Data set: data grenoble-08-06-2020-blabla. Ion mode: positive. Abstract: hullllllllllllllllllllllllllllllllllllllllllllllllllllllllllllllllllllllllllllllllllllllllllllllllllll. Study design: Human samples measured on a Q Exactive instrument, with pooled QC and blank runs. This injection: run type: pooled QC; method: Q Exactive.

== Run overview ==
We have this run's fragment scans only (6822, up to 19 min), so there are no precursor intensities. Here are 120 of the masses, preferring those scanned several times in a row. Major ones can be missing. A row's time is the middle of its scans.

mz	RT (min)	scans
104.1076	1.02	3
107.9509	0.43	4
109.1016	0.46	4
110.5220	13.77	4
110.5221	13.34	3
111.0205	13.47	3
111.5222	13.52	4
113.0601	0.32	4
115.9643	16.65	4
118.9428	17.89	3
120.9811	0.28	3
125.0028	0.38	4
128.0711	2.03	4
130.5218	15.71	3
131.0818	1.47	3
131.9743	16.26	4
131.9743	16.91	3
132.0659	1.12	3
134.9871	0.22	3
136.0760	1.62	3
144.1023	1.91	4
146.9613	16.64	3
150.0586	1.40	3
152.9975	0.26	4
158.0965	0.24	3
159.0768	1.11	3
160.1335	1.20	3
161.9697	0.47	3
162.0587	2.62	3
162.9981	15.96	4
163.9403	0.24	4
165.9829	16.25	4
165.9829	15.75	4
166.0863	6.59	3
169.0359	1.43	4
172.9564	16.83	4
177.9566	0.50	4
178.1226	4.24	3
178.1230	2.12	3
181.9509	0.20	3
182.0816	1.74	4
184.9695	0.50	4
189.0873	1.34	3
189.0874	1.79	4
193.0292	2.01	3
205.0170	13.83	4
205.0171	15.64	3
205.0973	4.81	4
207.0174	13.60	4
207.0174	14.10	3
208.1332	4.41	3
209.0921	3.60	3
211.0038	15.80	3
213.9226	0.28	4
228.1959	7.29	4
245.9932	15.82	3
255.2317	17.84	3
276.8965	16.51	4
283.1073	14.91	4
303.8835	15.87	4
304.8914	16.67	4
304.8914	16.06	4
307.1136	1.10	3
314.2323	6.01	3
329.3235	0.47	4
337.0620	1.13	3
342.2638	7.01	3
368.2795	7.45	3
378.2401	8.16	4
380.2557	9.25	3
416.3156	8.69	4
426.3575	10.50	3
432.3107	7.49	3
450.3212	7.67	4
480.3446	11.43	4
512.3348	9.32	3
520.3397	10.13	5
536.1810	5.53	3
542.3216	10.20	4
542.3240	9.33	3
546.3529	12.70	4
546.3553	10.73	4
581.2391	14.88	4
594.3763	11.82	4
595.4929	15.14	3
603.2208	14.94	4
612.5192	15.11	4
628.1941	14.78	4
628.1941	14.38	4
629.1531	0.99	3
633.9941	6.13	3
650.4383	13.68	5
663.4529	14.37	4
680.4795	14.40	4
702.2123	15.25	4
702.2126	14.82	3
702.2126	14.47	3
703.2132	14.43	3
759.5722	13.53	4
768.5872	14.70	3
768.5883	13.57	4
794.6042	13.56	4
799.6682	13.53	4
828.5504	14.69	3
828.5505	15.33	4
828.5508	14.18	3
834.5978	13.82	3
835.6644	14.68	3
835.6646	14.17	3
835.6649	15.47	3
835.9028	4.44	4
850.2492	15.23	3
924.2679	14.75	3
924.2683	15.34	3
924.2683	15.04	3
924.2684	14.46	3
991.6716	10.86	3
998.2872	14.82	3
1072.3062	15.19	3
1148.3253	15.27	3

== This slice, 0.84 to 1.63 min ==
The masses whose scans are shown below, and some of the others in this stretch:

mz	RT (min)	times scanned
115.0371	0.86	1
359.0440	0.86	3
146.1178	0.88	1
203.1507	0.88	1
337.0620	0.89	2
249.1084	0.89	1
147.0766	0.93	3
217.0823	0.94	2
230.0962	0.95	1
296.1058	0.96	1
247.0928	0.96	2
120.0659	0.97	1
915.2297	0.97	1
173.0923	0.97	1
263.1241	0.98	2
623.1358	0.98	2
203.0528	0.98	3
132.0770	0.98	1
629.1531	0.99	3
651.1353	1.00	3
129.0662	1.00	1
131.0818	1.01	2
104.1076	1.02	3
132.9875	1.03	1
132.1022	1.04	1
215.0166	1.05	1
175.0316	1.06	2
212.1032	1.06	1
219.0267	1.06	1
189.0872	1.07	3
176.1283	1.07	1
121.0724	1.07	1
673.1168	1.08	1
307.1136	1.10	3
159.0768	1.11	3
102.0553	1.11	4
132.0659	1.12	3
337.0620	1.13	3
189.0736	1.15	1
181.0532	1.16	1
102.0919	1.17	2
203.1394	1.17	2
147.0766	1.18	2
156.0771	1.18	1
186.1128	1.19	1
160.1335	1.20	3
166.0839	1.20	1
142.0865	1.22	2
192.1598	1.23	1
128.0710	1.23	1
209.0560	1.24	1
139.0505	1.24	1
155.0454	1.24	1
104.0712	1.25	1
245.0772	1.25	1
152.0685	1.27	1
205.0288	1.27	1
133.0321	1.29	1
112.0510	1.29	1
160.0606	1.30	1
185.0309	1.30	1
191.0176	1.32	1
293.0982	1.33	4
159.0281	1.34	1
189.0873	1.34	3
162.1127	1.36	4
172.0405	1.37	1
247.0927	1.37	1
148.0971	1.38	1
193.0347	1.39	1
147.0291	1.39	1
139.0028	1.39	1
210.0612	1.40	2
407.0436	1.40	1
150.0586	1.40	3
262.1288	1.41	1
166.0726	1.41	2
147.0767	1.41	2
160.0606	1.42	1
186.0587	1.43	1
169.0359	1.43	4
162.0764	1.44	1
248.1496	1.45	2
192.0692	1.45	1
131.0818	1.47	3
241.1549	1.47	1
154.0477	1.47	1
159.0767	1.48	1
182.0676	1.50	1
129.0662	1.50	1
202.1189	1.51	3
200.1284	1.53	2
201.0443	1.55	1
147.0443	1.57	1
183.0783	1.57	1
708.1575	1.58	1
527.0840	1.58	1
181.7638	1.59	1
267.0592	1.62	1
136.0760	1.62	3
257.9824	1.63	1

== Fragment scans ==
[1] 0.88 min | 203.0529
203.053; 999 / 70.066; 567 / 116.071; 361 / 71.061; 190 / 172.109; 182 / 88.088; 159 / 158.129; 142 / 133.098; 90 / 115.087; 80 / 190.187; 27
No confident formula. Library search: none.

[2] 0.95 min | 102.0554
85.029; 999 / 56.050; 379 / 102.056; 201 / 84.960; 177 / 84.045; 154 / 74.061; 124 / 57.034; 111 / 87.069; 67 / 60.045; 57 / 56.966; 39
C4H8NO2+; most likely C4H7NO2 as [M+H]+. No structure assigned. Estimated probability 0.73.
Fragment ions: 56.050: C3H6N+ (CH2O2 lost) | 57.034: C3H5O+ (CH3NO lost) | 60.045: C2H6NO+ (C2H2O lost) | 74.061: C3H8NO+ (CO lost) | 84.045: C4H6NO+ (H2O lost) | 85.029: C4H5O2+ (NH3 lost) | 102.056: C4H8NO2+ precursor
Candidates for C4H7NO2 [M+H]+, with the chance of each: Acetoacetamide, CC(=O)CC(N)=O: 0.13 | none of these: 0.87

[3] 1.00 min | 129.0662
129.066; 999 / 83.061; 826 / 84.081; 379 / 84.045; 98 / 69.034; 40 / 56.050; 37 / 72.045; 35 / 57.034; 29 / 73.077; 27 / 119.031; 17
Ion formula C5H9N2O2+; adduct and structure open. Estimated probability 1.00. Class: Carboxylic acids and derivatives.
Fragment ions: 56.050: C3H6N+ (C2H3NO2 lost) | 69.034: C4H5O+ (CH4N2O lost) | 72.045: C3H6NO+ (C2H3NO lost) | 83.061: C4H7N2+ (CH2O2 lost) | 84.045: C4H6NO+ (CH3NO lost) | 129.066: C5H9N2O2+ precursor

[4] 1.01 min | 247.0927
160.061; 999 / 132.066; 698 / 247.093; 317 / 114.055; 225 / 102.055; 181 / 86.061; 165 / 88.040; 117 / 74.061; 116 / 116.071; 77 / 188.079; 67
Ion formula C9H15N2O6+; adduct and structure open. Estimated probability 1.00. Class: Carboxylic acids and derivatives.
Fragment ions: 74.061: C3H8NO+ (C6H7NO5 lost) | 86.061: C4H8NO+ (C5H7NO5 lost) | 88.040: C3H6NO2+ (C6H9NO4 lost) | 102.055: C4H8NO2+ (C5H7NO4 lost) | 114.055: C5H8NO2+ (C4H7NO4 lost) | 116.071: C5H10NO2+ (C4H5NO4 lost) | 132.066: C5H10NO3+ (C4H5NO3 lost) | 160.061: C6H10NO4+ (C3H5NO2 lost) | 247.093: C9H15N2O6+ precursor
Candidates, with the chance of each: O=C(O)CN(CO)CCN(CC(=O)O)CC(=O)O as [M+H-H2O]+: 0.17 | C=[N+](CCN(CC(=O)O)CC(=O)O)CC(=O)O as [M]+: 0.06 | none of these: 0.77

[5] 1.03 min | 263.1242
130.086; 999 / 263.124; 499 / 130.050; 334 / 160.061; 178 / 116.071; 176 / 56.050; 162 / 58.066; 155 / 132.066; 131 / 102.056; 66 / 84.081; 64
C10H19N2O6+; most likely C10H18N2O6 as [M+H]+. No structure assigned. Estimated probability 0.98. Class: Carboxylic acids and derivatives.
Fragment ions: 56.050: C3H6N+ | 58.066: C3H8N+ | 84.081: C5H10N+ (C5H9NO6 lost) | 102.056: C4H8NO2+ (C6H11NO4 lost) | 116.071: C5H10NO2+ (C5H9NO4 lost) | 130.050: C5H8NO3+ (C5H11NO3 lost) | 130.086: C6H12NO2+ (C4H7NO4 lost) | 132.066: C5H10NO3+ (C5H9NO3 lost) | 160.061: C6H10NO4+ (C4H9NO2 lost) | 263.124: C10H19N2O6+ precursor
Candidates for C10H18N2O6 [M+H]+, with the chance of each: 2-[2-[bis(carboxymethyl)amino]ethyl-ethylamino]acetic acid, CCN(CCN(CC(=O)O)CC(=O)O)CC(=O)O (in silico): 0.21 | none of these: 0.79

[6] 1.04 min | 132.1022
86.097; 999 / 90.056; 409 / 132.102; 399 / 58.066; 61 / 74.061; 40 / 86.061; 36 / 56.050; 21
Ion formula C6H14NO2+; adduct and structure open. Estimated probability 1.00. Class: Carboxylic acids and derivatives. Possibly formed in the source.
Fragment ions: 58.066: C3H8N+ (C3H6O2 lost) | 86.097: C5H12N+ (CH2O2 lost) | 90.056: C3H8NO2+ (C3H6 lost) | 132.102: C6H14NO2+ precursor

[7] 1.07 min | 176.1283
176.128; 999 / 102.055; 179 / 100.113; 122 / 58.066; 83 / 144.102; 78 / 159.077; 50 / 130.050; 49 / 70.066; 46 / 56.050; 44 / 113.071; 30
Ion formula C8H18NO3+; adduct and structure open. Estimated probability 0.99.
Fragment ions: 56.050: C3H6N+ (C5H12O3 lost) | 58.066: C3H8N+ (C5H10O3 lost) | 70.066: C4H8N+ (C4H10O3 lost) | 100.113: C6H14N+ (C2H4O3 lost) | 102.055: C4H8NO2+ (C4H10O lost) | 144.102: C7H14NO2+ (CH4O lost) | 176.128: C8H18NO3+ precursor

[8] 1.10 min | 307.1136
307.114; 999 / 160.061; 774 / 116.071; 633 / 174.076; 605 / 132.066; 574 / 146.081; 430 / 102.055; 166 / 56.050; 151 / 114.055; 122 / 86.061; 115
C11H19N2O8+; most likely C11H18N2O8 as [M+H]+. No structure assigned. Estimated probability 0.99. Class: Carboxylic acids and derivatives.
Fragment ions: 56.050: C3H6N+ | 86.061: C4H8NO+ | 102.055: C4H8NO2+ | 114.055: C5H8NO2+ (C6H11NO6 lost) | 116.071: C5H10NO2+ (C6H9NO6 lost) | 132.066: C5H10NO3+ (C6H9NO5 lost) | 146.081: C6H12NO3+ (C5H7NO5 lost) | 160.061: C6H10NO4+ (C5H9NO4 lost) | 174.076: C7H12NO4+ (C4H7NO4 lost) | 307.114: C11H19N2O8+ precursor

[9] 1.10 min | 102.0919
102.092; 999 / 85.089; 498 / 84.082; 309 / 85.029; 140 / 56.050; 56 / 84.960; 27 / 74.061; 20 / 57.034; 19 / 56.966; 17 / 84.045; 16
Ion formula C5H12NO+; adduct and structure open. Estimated probability 0.91.
Fragment ions: 56.050: C3H6N+ (C2H6O lost) | 84.082: C5H10N+ (H2O lost) | 102.092: C5H12NO+ precursor

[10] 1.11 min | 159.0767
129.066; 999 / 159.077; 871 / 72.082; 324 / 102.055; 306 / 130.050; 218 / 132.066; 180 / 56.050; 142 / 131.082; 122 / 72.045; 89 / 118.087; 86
Ion formula C6H11N2O3+; adduct and structure open. Estimated probability 0.97. Class: Carboxylic acids and derivatives.
Fragment ions: 56.050: C3H6N+ (C3H5NO3 lost) | 72.045: C3H6NO+ (C3H5NO2 lost) | 72.082: C4H10N+ (C2HNO3 lost) | 102.055: C4H8NO2+ (C2H3NO lost) | 129.066: C5H9N2O2+ (CH2O lost) | 130.050: C5H8NO3+ (CH3N lost) | 131.082: C5H11N2O2+ (CO lost) | 132.066: C5H10NO3+ (HCN lost) | 159.077: C6H11N2O3+ precursor

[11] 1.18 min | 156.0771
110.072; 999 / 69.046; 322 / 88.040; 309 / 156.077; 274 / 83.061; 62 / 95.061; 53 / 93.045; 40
Likely histidine, NC(Cc1c[nH]cn1)C(=O)O (C6H9N3O2, [M+H]+). Estimated probability 0.78. Class: Carboxylic acids and derivatives.
Fragment ions: 69.046: C3H5N2+ (C3H5NO2 lost) | 83.061: C4H7N2+ from *Cc1c[nH]cn1 | 88.040: C3H6NO2+ (C3H4N2 lost) | 95.061: C5H7N2+ (CH3NO2 lost) | 110.072: C5H8N3+ histidine immonium | 156.077: C6H10N3O2+ precursor
Candidates for C6H9N3O2 [M+H]+, with the chance of each: histidine, NC(Cc1c[nH]cn1)C(=O)O: 0.78 | none of these: 0.22

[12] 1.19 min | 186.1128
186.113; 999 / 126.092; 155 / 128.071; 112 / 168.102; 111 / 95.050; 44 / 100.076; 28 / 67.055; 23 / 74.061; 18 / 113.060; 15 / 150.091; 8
Ion formula C9H16NO3+; adduct and structure open. Estimated probability 1.00.
Fragment ions: 67.055: C5H7+ (C4H9NO3 lost) | 74.061: C3H8NO+ (C6H8O2 lost) | 95.050: C6H7O+ (C3H9NO2 lost) | 100.076: C5H10NO+ (C4H6O2 lost) | 113.060: C6H9O2+ (C3H7NO lost) | 126.092: C7H12NO+ (C2H4O2 lost) | 128.071: C6H10NO2+ (C3H6O lost) | 150.091: C9H12NO+ (2 H2O lost) | 168.102: C9H14NO2+ (H2O lost) | 186.113: C9H16NO3+ precursor

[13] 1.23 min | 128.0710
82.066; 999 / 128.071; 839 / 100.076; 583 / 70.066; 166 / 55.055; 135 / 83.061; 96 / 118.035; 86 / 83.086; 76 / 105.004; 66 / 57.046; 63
Ion formula C6H10NO2+; adduct and structure open. Estimated probability 1.00. Class: Carboxylic acids and derivatives.
Fragment ions: 55.055: C4H7+ (C2H3NO2 lost) | 70.066: C4H8N+ (C2H2O2 lost) | 82.066: C5H8N+ (CH2O2 lost) | 100.076: C5H10NO+ (CO lost) | 128.071: C6H10NO2+ precursor

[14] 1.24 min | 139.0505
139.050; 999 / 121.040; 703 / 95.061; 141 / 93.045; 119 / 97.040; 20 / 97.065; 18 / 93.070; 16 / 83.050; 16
[M+H]+ of Urocanic acid (C6H6N2O2); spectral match. O=C(O)C=Cc1cnc[nH]1. Compound class: Organoheterocyclic compounds > Azoles.
Fragment ions: 93.045: C5H5N2+ (CH2O2 lost) | 95.061: C5H7N2+ (CO2 lost) | 97.040: C4H5N2O+ (C2H2O lost) | 121.040: C6H5N2O+ (H2O lost) | 139.050: C6H7N2O2+ precursor

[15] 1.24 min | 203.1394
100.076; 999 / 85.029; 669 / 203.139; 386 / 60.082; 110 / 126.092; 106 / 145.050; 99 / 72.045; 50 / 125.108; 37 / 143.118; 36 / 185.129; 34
Ion formula C9H19N2O3+; adduct and structure open. Estimated probability 0.98.
Fragment ions: 60.082: C3H10N+ (C6H9NO3 lost) | 72.045: C3H6NO+ (C6H13NO2 lost) | 85.029: C4H5O2+ (C5H14N2O lost) | 100.076: C5H10NO+ (C4H9NO2 lost) | 126.092: C7H12NO+ (C2H7NO2 lost) | 203.139: C9H19N2O3+ precursor
Candidates for C9H18N2O3 [M+H]+, with the chance of each: N-Acetylisoputreanine, CC(=O)NCCCNCCCC(=O)O: 0.18 | none of these: 0.82

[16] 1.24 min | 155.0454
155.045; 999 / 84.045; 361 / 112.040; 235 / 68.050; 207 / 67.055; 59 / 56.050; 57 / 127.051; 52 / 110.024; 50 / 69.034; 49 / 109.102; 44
C6H7N2O3+; most likely C6H6N2O3 as [M+H]+. No structure assigned. Estimated probability 0.78.
Fragment ions: 56.050: C3H6N+ (C3HNO3 lost) | 67.055: C5H7+ (CN2O3 lost) | 68.050: C4H6N+ (C2HNO3 lost) | 69.034: C4H5O+ (C2H2N2O2 lost) | 84.045: C4H6NO+ (C2HNO2 lost) | 110.024: C5H4NO2+ (CH3NO lost) | 112.040: C5H6NO2+ (HNCO lost) | 127.051: C5H7N2O2+ (CO lost) | 155.045: C6H7N2O3+ precursor
Candidates for C6H6N2O3 [M+H]+, with the chance of each: 2-(2,4-dioxo-1H-pyrimidin-5-yl)acetaldehyde, O=CCc1c[nH]c(=O)[nH]c1=O: 0.35 | 2-(2,4-dioxo-1H-pyrimidin-6-yl)acetaldehyde, O=CCc1cc(=O)[nH]c(=O)[nH]1: 0.04 | none of these: 0.61

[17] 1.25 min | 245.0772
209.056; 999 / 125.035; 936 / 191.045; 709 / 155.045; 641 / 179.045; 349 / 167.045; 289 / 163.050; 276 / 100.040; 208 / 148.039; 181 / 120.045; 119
Neutral formula C9H12N2O6 ([M+H]+); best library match Pseudouridine, SMILES OCC1OC(c2cnc(O)nc2O)C(O)C1O. (Nucleosides, nucleotides, and analogues > Nucleoside and nucleotide analogues).
Fragment ions: 100.040: C4H6NO2+ (C5H7NO4 lost) | 120.045: C7H6NO+ (C2H7NO5 lost) | 125.035: C5H5N2O2+ (C4H8O4 lost) | 148.039: C8H6NO2+ | 155.045: C6H7N2O3+ (C3H6O3 lost) | 163.050: C8H7N2O2+ | 167.045: C7H7N2O3+ (C2H6O3 lost) | 179.045: C8H7N2O3+ | 191.045: C9H7N2O3+ (3 H2O lost) | 209.056: C9H9N2O4+ (2 H2O lost)

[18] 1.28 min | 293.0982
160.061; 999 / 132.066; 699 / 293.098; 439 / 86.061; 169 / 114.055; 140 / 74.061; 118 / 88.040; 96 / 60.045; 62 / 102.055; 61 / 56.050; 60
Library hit: EDTA; C10H16N2O8; [M+H]+; N(CCN(CC(=O)O)CC(=O)O)(CC(=O)O)CC(=O)O. Class: Carboxylic acids and derivatives.
Fragment ions: 56.050: C3H6N+ | 60.045: C2H6NO+ | 74.061: C3H8NO+ | 86.061: C4H8NO+ | 88.040: C3H6NO2+ | 102.055: C4H8NO2+ (C6H9NO6 lost) | 114.055: C5H8NO2+ (C5H9NO6 lost) | 132.066: C5H10NO3+ (C5H7NO5 lost) | 160.061: C6H10NO4+ from *CCN(CC(=O)O)CC(=O)O | 293.098: C10H17N2O8+ precursor

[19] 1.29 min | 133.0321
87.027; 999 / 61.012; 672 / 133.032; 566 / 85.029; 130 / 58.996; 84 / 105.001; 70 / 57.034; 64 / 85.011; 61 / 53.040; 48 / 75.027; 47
C5H9O2S+; most likely C5H8O2S as [M+H]+. No structure assigned. Estimated probability 0.93. Class: Lactones.
Fragment ions: 53.040: C4H5+ (CH4O2S lost) | 57.034: C3H5O+ (C2H4OS lost) | 58.996: C2H3S+ (C3H6O2 lost) | 61.012: C2H5S+ (C3H4O2 lost) | 75.027: C3H7S+ (C2H2O2 lost) | 85.011: C4H5S+ (CH4O2 lost) | 85.029: C4H5O2+ (CH4S lost) | 87.027: C4H7S+ (CH2O2 lost) | 105.001: C3H5O2S+ (C2H4 lost) | 133.032: C5H9O2S+ precursor
Candidates for C5H8O2S [M+H]+, with the chance of each: 3-methylsulfanyloxolan-2-one, CSC1CCOC1=O: 0.42 | none of these: 0.58

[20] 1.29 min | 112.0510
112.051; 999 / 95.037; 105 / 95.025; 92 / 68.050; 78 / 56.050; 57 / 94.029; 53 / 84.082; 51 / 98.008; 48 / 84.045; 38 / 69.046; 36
Ion formula C4H6N3O+; adduct and structure open.

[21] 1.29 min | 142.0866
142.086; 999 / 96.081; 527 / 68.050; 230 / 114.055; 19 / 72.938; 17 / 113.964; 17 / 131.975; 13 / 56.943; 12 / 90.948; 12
Ion formula C7H12NO2+; adduct and structure open. Estimated probability 1.00. Class: Carboxylic acids and derivatives. Possibly formed in the source.
Fragment ions: 68.050: C4H6N+ (C3H6O2 lost) | 96.081: C6H10N+ (CH2O2 lost) | 142.086: C7H12NO2+ precursor

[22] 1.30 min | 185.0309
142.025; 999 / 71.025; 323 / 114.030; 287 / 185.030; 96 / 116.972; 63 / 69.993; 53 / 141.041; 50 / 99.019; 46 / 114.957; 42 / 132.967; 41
C5H5N4O4+; most likely C5H4N4O4 as [M+H]+. No structure assigned. Estimated probability 0.97. Class: Imidazopyrimidines.
Fragment ions: 69.993: C2NO2+ (C3H5N3O2 lost) | 71.025: C2H3N2O+ (C3H2N2O3 lost) | 99.019: C3H3N2O2+ (C2H2N2O2 lost) | 114.030: C3H4N3O2+ (C2HNO2 lost) | 141.041: C4H5N4O2+ (CO2 lost) | 142.025: C4H4N3O3+ (HNCO lost) | 185.030: C5H5N4O4+ precursor
Candidates for C5H4N4O4 [M+H]+, with the chance of each: 5-Hydroxyisourate, O=C1N=C(O)C2(O)NC(O)=NC2=N1: 0.36 | 1,3,6,8-Tetraazaspiro[4.4]nonane-2,4,7,9-tetrone, O=C1NC(=O)C2(N1)NC(=O)NC2=O: 0.22 | 4-hydroxy-3,9-dihydropurine-2,6,8-trione, O=C1N=C2C(=O)NC(=O)NC2(O)N1: 0.10 | O=C1NC(=O)C23NC(=O)NC2(N1)O3: 0.07 | 8,8-dihydroxy-3H-purine-2,6-dione, O=c1[nH]c(=O)c2c([nH]1)=NC(O)(O)N=2: 0.07 | none of these: 0.18

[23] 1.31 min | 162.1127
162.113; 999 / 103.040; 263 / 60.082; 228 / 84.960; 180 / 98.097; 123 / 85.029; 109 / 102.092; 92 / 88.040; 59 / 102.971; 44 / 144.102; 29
Ion formula C7H16NO3+; adduct and structure open. Estimated probability 1.00. Class: Organonitrogen compounds.
Fragment ions: 60.082: C3H10N+ (C4H6O3 lost) | 85.029: C4H5O2+ | 88.040: C3H6NO2+ (C4H10O lost) | 98.097: C6H12N+ (CH2O2 + H2O lost) | 102.092: C5H12NO+ (C2H4O2 lost) | 103.040: C4H7O3+ (C3H9N lost) | 144.102: C7H14NO2+ (H2O lost) | 162.113: C7H16NO3+ precursor

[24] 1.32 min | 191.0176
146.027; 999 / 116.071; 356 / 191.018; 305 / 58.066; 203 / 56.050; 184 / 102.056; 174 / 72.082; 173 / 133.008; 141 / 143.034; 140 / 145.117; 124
Ion formula C5H4N4NaO3+; adduct and structure open. Another ion of the same compound would help confirm this. Much of the strong signal is not assigned to this ion.

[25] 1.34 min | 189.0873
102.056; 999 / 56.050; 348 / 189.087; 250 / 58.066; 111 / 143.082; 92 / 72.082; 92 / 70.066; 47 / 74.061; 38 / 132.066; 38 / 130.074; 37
Ion formula C7H13N2O4+; adduct and structure open. Estimated probability 1.00. Class: Carboxylic acids and derivatives. Possibly formed in the source.
Fragment ions: 56.050: C3H6N+ (C4H7NO4 lost) | 58.066: C3H8N+ (C4H5NO4 lost) | 70.066: C4H8N+ (C3H5NO4 lost) | 72.082: C4H10N+ (C3H3NO4 lost) | 102.056: C4H8NO2+ (C3H5NO2 lost) | 143.082: C6H11N2O2+ (CH2O2 lost) | 189.087: C7H13N2O4+ precursor

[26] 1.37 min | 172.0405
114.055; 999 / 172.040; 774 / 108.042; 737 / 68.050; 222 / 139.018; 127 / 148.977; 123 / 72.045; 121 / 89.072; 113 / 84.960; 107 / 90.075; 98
Ion formula probably C5H11NNaO2S+. This scan alone may not settle the call. Estimated probability 0.72.
Fragment ions: 68.050: C4H6N+ | 72.045: C3H6NO+ (C2H5NaOS lost) | 108.042: C4H7NNaO+ (CH4OS lost) | 114.055: C5H8NO2+ | 172.040: C5H11NNaO2S+ precursor

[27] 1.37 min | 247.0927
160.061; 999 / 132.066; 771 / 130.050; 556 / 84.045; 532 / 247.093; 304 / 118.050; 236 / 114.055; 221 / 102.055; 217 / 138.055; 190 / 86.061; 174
C9H15N2O6+; most likely C9H14N2O6 as [M+H]+. No structure assigned. Estimated probability 0.77.
Fragment ions: 84.045: C4H6NO+ (C5H9NO5 lost) | 86.061: C4H8NO+ (C5H7NO5 lost) | 102.055: C4H8NO2+ (C5H7NO4 lost) | 114.055: C5H8NO2+ (C4H7NO4 lost) | 118.050: C4H8NO3+ (C5H7NO3 lost) | 130.050: C5H8NO3+ (C4H7NO3 lost) | 132.066: C5H10NO3+ (C4H5NO3 lost) | 138.055: C7H8NO2+ (C2H7NO4 lost) | 160.061: C6H10NO4+ (C3H5NO2 lost) | 247.093: C9H15N2O6+ precursor
Candidates, with the chance of each: succinylglutamine, NC(=O)CCC(NC(=O)CCC(=O)O)C(=O)O as [M+H]+: 0.36 | O=C(O)CN(CO)CCN(CC(=O)O)CC(=O)O as [M+H-H2O]+: 0.21 | none of these: 0.43

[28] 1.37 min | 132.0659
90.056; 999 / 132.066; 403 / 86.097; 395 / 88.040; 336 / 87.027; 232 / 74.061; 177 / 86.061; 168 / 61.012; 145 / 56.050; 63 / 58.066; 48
Ion formula C5H10NO3+; adduct and structure open. Estimated probability 1.00. Class: Carboxylic acids and derivatives. Possibly formed in the source.
Fragment ions: 56.050: C3H6N+ (C2H4O3 lost) | 58.066: C3H8N+ (C2H2O3 lost) | 74.061: C3H8NO+ (C2H2O2 lost) | 86.061: C4H8NO+ (CH2O2 lost) | 88.040: C3H6NO2+ (C2H4O lost) | 90.056: C3H8NO2+ (C2H2O lost) | 132.066: C5H10NO3+ precursor

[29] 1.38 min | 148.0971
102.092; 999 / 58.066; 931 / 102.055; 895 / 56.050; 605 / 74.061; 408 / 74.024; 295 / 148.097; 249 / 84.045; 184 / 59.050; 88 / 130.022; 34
Ion formula C6H14NO3+; adduct and structure open. Estimated probability 1.00. Class: Carboxylic acids and derivatives.
Fragment ions: 56.050: C3H6N+ (C3H8O3 lost) | 58.066: C3H8N+ (C3H6O3 lost) | 59.050: C3H7O+ (C3H7NO2 lost) | 74.024: C2H4NO2+ (C4H10O lost) | 74.061: C3H8NO+ (C3H6O2 lost) | 84.045: C4H6NO+ | 102.055: C4H8NO2+ (C2H6O lost) | 102.092: C5H12NO+ (CH2O2 lost) | 148.097: C6H14NO3+ precursor

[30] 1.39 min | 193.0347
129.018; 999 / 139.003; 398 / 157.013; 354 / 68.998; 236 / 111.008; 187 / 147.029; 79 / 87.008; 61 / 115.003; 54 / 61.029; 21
Citric acid, C6H8O7, [M+H]+, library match (level 2). SMILES O=C(O)CC(O)(CC(=O)O)C(=O)O. Compound class: Organic acids and derivatives > Carboxylic acids and derivatives.
Fragment ions: 68.998: C3HO2+ (C3H8O5 lost) | 87.008: C3H3O3+ (C3H6O4 lost) | 111.008: C5H3O3+ | 115.003: C4H3O4+ (C2H6O3 lost) | 129.018: C5H5O4+ (CH2O2 + H2O lost) | 147.029: C5H7O5+ (CH2O2 lost) | 157.013: C6H5O5+ (2 H2O lost)

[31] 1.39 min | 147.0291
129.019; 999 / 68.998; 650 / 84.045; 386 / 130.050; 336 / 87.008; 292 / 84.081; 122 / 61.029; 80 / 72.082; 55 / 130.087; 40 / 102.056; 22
Mass differences fit H2O to 129.019, C2H4O2 to 87.008. Fragments with one fitting formula: 129.019 C5H5O4+, 87.008 C3H3O3+, 84.045 C4H6NO+. Possible markers: 84.045 (glutamate or glutamine fragment). No confident formula. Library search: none.

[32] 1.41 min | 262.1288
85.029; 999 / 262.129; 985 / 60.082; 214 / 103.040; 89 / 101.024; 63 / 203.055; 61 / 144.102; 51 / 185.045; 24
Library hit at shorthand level: CAR 4:1;O2 | C11H19NO6 | [M+H]+. Compound class: acylcarnitine.
Fragment ions: 60.082: C3H10N+ | 85.029: C4H5O2+ (C7H15NO4 lost) | 101.024: C4H5O3+ (C7H15NO3 lost) | 103.040: C4H7O3+ (C7H13NO3 lost) | 144.102: C7H14NO2+ (C4H6O4 lost) | 185.045: C8H9O5+ | 203.055: C8H11O6+ (C3H9N lost) | 262.129: C11H20NO6+ precursor

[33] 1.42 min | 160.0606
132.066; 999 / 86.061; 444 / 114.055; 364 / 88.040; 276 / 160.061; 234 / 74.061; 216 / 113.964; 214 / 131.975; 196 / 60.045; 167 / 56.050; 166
Ion formula C6H10NO4+; adduct and structure open. Estimated probability 0.99. Class: Carboxylic acids and derivatives. Possibly formed in the source.
Fragment ions: 56.050: C3H6N+ (C3H4O4 lost) | 60.045: C2H6NO+ (C4H4O3 lost) | 74.061: C3H8NO+ (C3H2O3 lost) | 86.061: C4H8NO+ (C2H2O3 lost) | 88.040: C3H6NO2+ (C3H4O2 lost) | 114.055: C5H8NO2+ (CH2O2 lost) | 132.066: C5H10NO3+ (CO lost) | 160.061: C6H10NO4+ precursor

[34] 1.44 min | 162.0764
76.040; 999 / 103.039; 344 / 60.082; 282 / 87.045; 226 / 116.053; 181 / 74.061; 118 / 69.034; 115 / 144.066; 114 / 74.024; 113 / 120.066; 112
Ion formula C6H12NO4+; adduct and structure open. Estimated probability 1.00. Class: Carboxylic acids and derivatives.
Fragment ions: 60.082: C3H10N+ (C3H2O4 lost) | 69.034: C4H5O+ (C2H7NO3 lost) | 74.024: C2H4NO2+ (C4H8O2 lost) | 74.061: C3H8NO+ (C3H4O3 lost) | 76.040: C2H6NO2+ (C4H6O2 lost) | 87.045: C4H7O2+ (C2H5NO2 lost) | 103.039: C4H7O3+ (C2H5NO lost) | 120.066: C4H10NO3+ (C2H2O lost) | 144.066: C6H10NO3+ (H2O lost)

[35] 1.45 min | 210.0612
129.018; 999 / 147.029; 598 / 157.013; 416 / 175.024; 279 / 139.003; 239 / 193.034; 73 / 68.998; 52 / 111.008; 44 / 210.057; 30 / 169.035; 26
Elutes with scan 30, and together they fit one molecule, C6H8O7, as [M+H]+ there and [M+NH4]+ here. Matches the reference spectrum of Citric acid. Formula C6H8O7, ion [M+NH4]+, structure OC(=O)C(O)(CC(=O)O)CC(=O)O. Belongs to Carboxylic acids and derivatives.
Fragment ions: 68.998: C3HO2+ | 111.008: C5H3O3+ | 129.018: C5H5O4+ | 147.029: C5H7O5+ (CH5NO2 lost) | 157.013: C6H5O5+ (2 H2O + NH3 lost) | 175.024: C6H7O6+ (H2O + NH3 lost)

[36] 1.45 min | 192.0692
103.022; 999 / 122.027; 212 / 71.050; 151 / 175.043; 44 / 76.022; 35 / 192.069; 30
C7H14NO3S+; most likely C7H13NO3S as [M+H]+. No structure assigned. Estimated probability 1.00. Class: Carboxylic acids and derivatives.
Fragment ions: 71.050: C4H7O+ (C3H7NO2S lost) | 103.022: C4H7OS+ (C3H7NO2 lost) | 122.027: C3H8NO2S+ (C4H6O lost) | 175.043: C7H11O3S+ (NH3 lost) | 192.069: C7H14NO3S+ precursor
Candidates for C7H13NO3S [M+H]+, with the chance of each: CC(=O)CCSCC(N)C(=O)O (in silico): 0.18 | 2-(4-hydroxybut-2-enylamino)-3-sulfanylpropanoic acid, O=C(O)C(CS)NCC=CCO: 0.06 | 2-amino-3-(4-oxobutan-2-ylsulfanyl)propanoic acid, CC(CC=O)SCC(N)C(=O)O: 0.04 | none of these: 0.72

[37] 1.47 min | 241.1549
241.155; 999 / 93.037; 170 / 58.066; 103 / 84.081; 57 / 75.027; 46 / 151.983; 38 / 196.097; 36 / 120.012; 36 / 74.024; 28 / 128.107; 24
Ion formula probably C12H21N2O3+. This scan alone may not settle the call.

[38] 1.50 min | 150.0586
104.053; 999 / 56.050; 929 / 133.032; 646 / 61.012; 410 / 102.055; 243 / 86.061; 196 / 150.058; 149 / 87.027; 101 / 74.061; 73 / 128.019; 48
[M+H]+, C5H11NO2S, CSCCC(N)C(=O)O, Methionine [level 2]. Belongs to Organic acids and derivatives / Carboxylic acids and derivatives.
Fragment ions: 56.050: C3H6N+ (C2H6O2S lost) | 61.012: C2H5S+ (C3H7NO2 lost) | 74.061: C3H8NO+ (C2H4OS lost) | 87.027: C4H7S+ (CH5NO2 lost) | 102.055: C4H8NO2+ (CH4S lost) | 104.053: C4H10NS+ (CH2O2 lost) | 133.032: C5H9O2S+ (NH3 lost) | 150.058: C5H12NO2S+ precursor

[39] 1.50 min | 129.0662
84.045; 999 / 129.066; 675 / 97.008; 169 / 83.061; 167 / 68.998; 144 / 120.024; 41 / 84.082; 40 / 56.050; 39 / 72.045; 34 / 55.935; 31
Ion formula C5H9N2O2+; adduct and structure open. Estimated probability 0.98. Class: Carboxylic acids and derivatives.
Fragment ions: 68.998: C3HO2+ (C2H8N2 lost) | 83.061: C4H7N2+ (CH2O2 lost) | 84.045: C4H6NO+ (CH3NO lost) | 129.066: C5H9N2O2+ precursor
Candidates, with the chance of each: Glutamine, NC(=O)CCC(N)C(=O)O as [M+H-H2O]+: 0.27 | pyroglutamine, NC1CCC(=O)NC1=O as [M+H]+: 0.12 | none of these: 0.61

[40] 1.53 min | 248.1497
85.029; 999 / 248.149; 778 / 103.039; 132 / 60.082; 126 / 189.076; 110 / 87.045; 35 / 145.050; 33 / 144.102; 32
[M+H]+ of CAR 4:0;O, C11H21NO5; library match, given at the level the spectrum supports. Class: acylcarnitine.
Fragment ions: 60.082: C3H10N+ (C8H12O5 lost) | 85.029: C4H5O2+ (C7H17NO3 lost) | 103.039: C4H7O3+ (C7H15NO2 lost) | 144.102: C7H14NO2+ (C4H8O3 lost) | 189.076: C8H13O5+ (C3H9N lost) | 248.149: C11H22NO5+ precursor

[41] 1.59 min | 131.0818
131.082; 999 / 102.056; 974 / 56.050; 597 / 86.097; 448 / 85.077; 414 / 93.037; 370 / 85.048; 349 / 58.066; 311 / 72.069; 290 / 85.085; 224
Ion formula C5H11N2O2+; adduct and structure open. Estimated probability 0.94. Class: Carboxylic acids and derivatives.
Fragment ions: 56.050: C3H6N+ (C2H5NO2 lost) | 58.066: C3H8N+ (C2H3NO2 lost) | 85.077: C4H9N2+ (CH2O2 lost) | 102.056: C4H8NO2+ (CH3N lost) | 131.082: C5H11N2O2+ precursor

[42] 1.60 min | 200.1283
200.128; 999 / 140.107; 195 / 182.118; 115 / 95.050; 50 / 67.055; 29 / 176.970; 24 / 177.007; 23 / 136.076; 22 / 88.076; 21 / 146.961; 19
Ion formula C10H18NO3+; adduct and structure open. Estimated probability 0.98.
Fragment ions: 67.055: C5H7+ (C5H11NO3 lost) | 88.076: C4H10NO+ (C6H8O2 lost) | 95.050: C6H7O+ (C4H11NO2 lost) | 136.076: C8H10NO+ | 140.107: C8H14NO+ (C2H4O2 lost) | 182.118: C10H16NO2+ (H2O lost) | 200.128: C10H18NO3+ precursor

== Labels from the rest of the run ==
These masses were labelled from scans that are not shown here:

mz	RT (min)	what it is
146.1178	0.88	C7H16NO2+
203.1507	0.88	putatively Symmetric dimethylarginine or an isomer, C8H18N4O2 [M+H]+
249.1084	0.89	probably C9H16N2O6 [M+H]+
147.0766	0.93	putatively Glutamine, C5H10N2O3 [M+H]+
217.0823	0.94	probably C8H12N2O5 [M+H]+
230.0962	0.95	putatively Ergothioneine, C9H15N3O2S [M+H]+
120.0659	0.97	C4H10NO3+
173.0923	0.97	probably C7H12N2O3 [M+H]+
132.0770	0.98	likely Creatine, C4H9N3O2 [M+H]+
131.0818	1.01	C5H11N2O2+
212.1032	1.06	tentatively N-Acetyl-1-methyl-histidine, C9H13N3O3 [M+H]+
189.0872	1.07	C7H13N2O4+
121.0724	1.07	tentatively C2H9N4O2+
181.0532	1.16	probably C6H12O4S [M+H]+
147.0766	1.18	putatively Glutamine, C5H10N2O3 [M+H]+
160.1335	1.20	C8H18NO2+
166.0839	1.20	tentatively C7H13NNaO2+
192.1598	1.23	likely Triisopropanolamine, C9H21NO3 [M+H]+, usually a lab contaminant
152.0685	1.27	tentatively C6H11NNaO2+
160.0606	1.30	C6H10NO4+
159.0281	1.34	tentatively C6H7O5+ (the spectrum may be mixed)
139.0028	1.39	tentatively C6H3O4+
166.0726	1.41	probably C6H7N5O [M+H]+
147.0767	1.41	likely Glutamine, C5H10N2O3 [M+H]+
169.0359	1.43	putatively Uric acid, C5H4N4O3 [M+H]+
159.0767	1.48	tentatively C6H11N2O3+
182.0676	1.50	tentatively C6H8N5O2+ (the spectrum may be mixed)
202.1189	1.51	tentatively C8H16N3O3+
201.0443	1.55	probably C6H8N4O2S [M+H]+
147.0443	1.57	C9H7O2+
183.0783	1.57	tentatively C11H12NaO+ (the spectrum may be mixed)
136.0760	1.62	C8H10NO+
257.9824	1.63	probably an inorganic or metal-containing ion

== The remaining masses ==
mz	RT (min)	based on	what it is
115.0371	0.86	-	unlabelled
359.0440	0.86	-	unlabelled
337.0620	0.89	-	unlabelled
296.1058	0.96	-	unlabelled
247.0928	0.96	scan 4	C9H15N2O6+
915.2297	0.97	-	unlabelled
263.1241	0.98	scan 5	probably C10H18N2O6 [M+H]+
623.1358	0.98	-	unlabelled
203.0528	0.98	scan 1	unlabelled
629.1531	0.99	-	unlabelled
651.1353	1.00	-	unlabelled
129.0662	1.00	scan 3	C5H9N2O2+
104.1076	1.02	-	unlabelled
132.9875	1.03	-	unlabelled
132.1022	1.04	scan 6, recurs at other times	C6H14NO2+ (perhaps background, or a peak's tail)
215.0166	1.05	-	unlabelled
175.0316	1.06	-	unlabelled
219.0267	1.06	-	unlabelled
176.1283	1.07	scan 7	C8H18NO3+
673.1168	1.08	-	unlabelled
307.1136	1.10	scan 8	probably C11H18N2O8 [M+H]+
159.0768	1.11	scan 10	C6H11N2O3+
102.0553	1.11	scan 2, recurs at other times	probably C4H7NO2 [M+H]+ (perhaps background, or a peak's tail)
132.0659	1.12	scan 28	C5H10NO3+
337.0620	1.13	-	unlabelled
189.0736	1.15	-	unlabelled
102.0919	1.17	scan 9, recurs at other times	C5H12NO+ (perhaps background, or a peak's tail)
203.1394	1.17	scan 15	C9H19N2O3+
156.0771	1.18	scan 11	likely histidine, C6H9N3O2 [M+H]+
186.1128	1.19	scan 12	C9H16NO3+
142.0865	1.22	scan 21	C7H12NO2+
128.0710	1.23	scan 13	C6H10NO2+
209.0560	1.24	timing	probably [M+H-2H2O]+ of the molecule that gives 245.0772 (putatively Pseudouridine)
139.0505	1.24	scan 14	putatively Urocanic acid, C6H6N2O2 [M+H]+
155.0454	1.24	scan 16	probably C6H6N2O3 [M+H]+
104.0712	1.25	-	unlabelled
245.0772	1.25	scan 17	putatively Pseudouridine, C9H12N2O6 [M+H]+
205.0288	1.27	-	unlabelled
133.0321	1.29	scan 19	probably C5H8O2S [M+H]+
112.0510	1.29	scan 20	probably C4H6N3O+
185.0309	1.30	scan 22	probably C5H4N4O4 [M+H]+
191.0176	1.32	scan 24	probably C5H4N4NaO3+ (the spectrum may be mixed)
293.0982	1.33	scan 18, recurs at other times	putatively EDTA, C10H16N2O8 [M+H]+, usually a lab contaminant (perhaps background, or a peak's tail)
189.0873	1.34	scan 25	C7H13N2O4+
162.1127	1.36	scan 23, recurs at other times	C7H16NO3+ (perhaps background, or a peak's tail)
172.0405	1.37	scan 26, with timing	probably [M+Na]+ of the molecule that gives 150.0586 (putatively Methionine)
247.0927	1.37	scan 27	probably C9H14N2O6 [M+H]+
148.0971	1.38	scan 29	C6H14NO3+
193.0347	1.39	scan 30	putatively Citric acid, C6H8O7 [M+H]+
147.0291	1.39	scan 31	unlabelled
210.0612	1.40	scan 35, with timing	probably [M+NH4]+ of the molecule that gives 193.0347 (putatively Citric acid)
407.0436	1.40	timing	probably [2M+Na]+ of the molecule that gives 193.0347 (putatively Citric acid)
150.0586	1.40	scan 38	putatively Methionine, C5H11NO2S [M+H]+
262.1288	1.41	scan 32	putatively CAR 4:1;O2, C11H19NO6 [M+H]+
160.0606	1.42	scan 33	C6H10NO4+
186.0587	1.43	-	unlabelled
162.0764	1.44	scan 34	C6H12NO4+
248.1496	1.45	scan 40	putatively CAR 4:0;O, C11H21NO5 [M+H]+
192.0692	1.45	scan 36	probably C7H13NO3S [M+H]+
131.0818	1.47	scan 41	C5H11N2O2+
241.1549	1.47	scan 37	tentatively C12H21N2O3+
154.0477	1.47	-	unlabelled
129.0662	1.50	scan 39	C5H9N2O2+
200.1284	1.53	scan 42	C10H18NO3+
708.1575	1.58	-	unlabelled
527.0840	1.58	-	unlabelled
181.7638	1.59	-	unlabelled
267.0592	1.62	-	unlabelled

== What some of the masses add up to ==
- At 1.25 min, 2 masses probably come from one molecule, putatively Pseudouridine (C9H12N2O6): 245.0772 [M+H]+ and 209.0560 [M+H-2H2O]+.
- At 1.39 min, 3 masses probably come from one molecule, putatively Citric acid (C6H8O7): 193.0347 [M+H]+, 210.0612 [M+NH4]+ and 407.0436 [2M+Na]+.
- At 1.40 min, 2 masses probably come from one molecule, putatively Methionine (C5H11NO2S): 150.0586 [M+H]+ and 172.0405 [M+Na]+.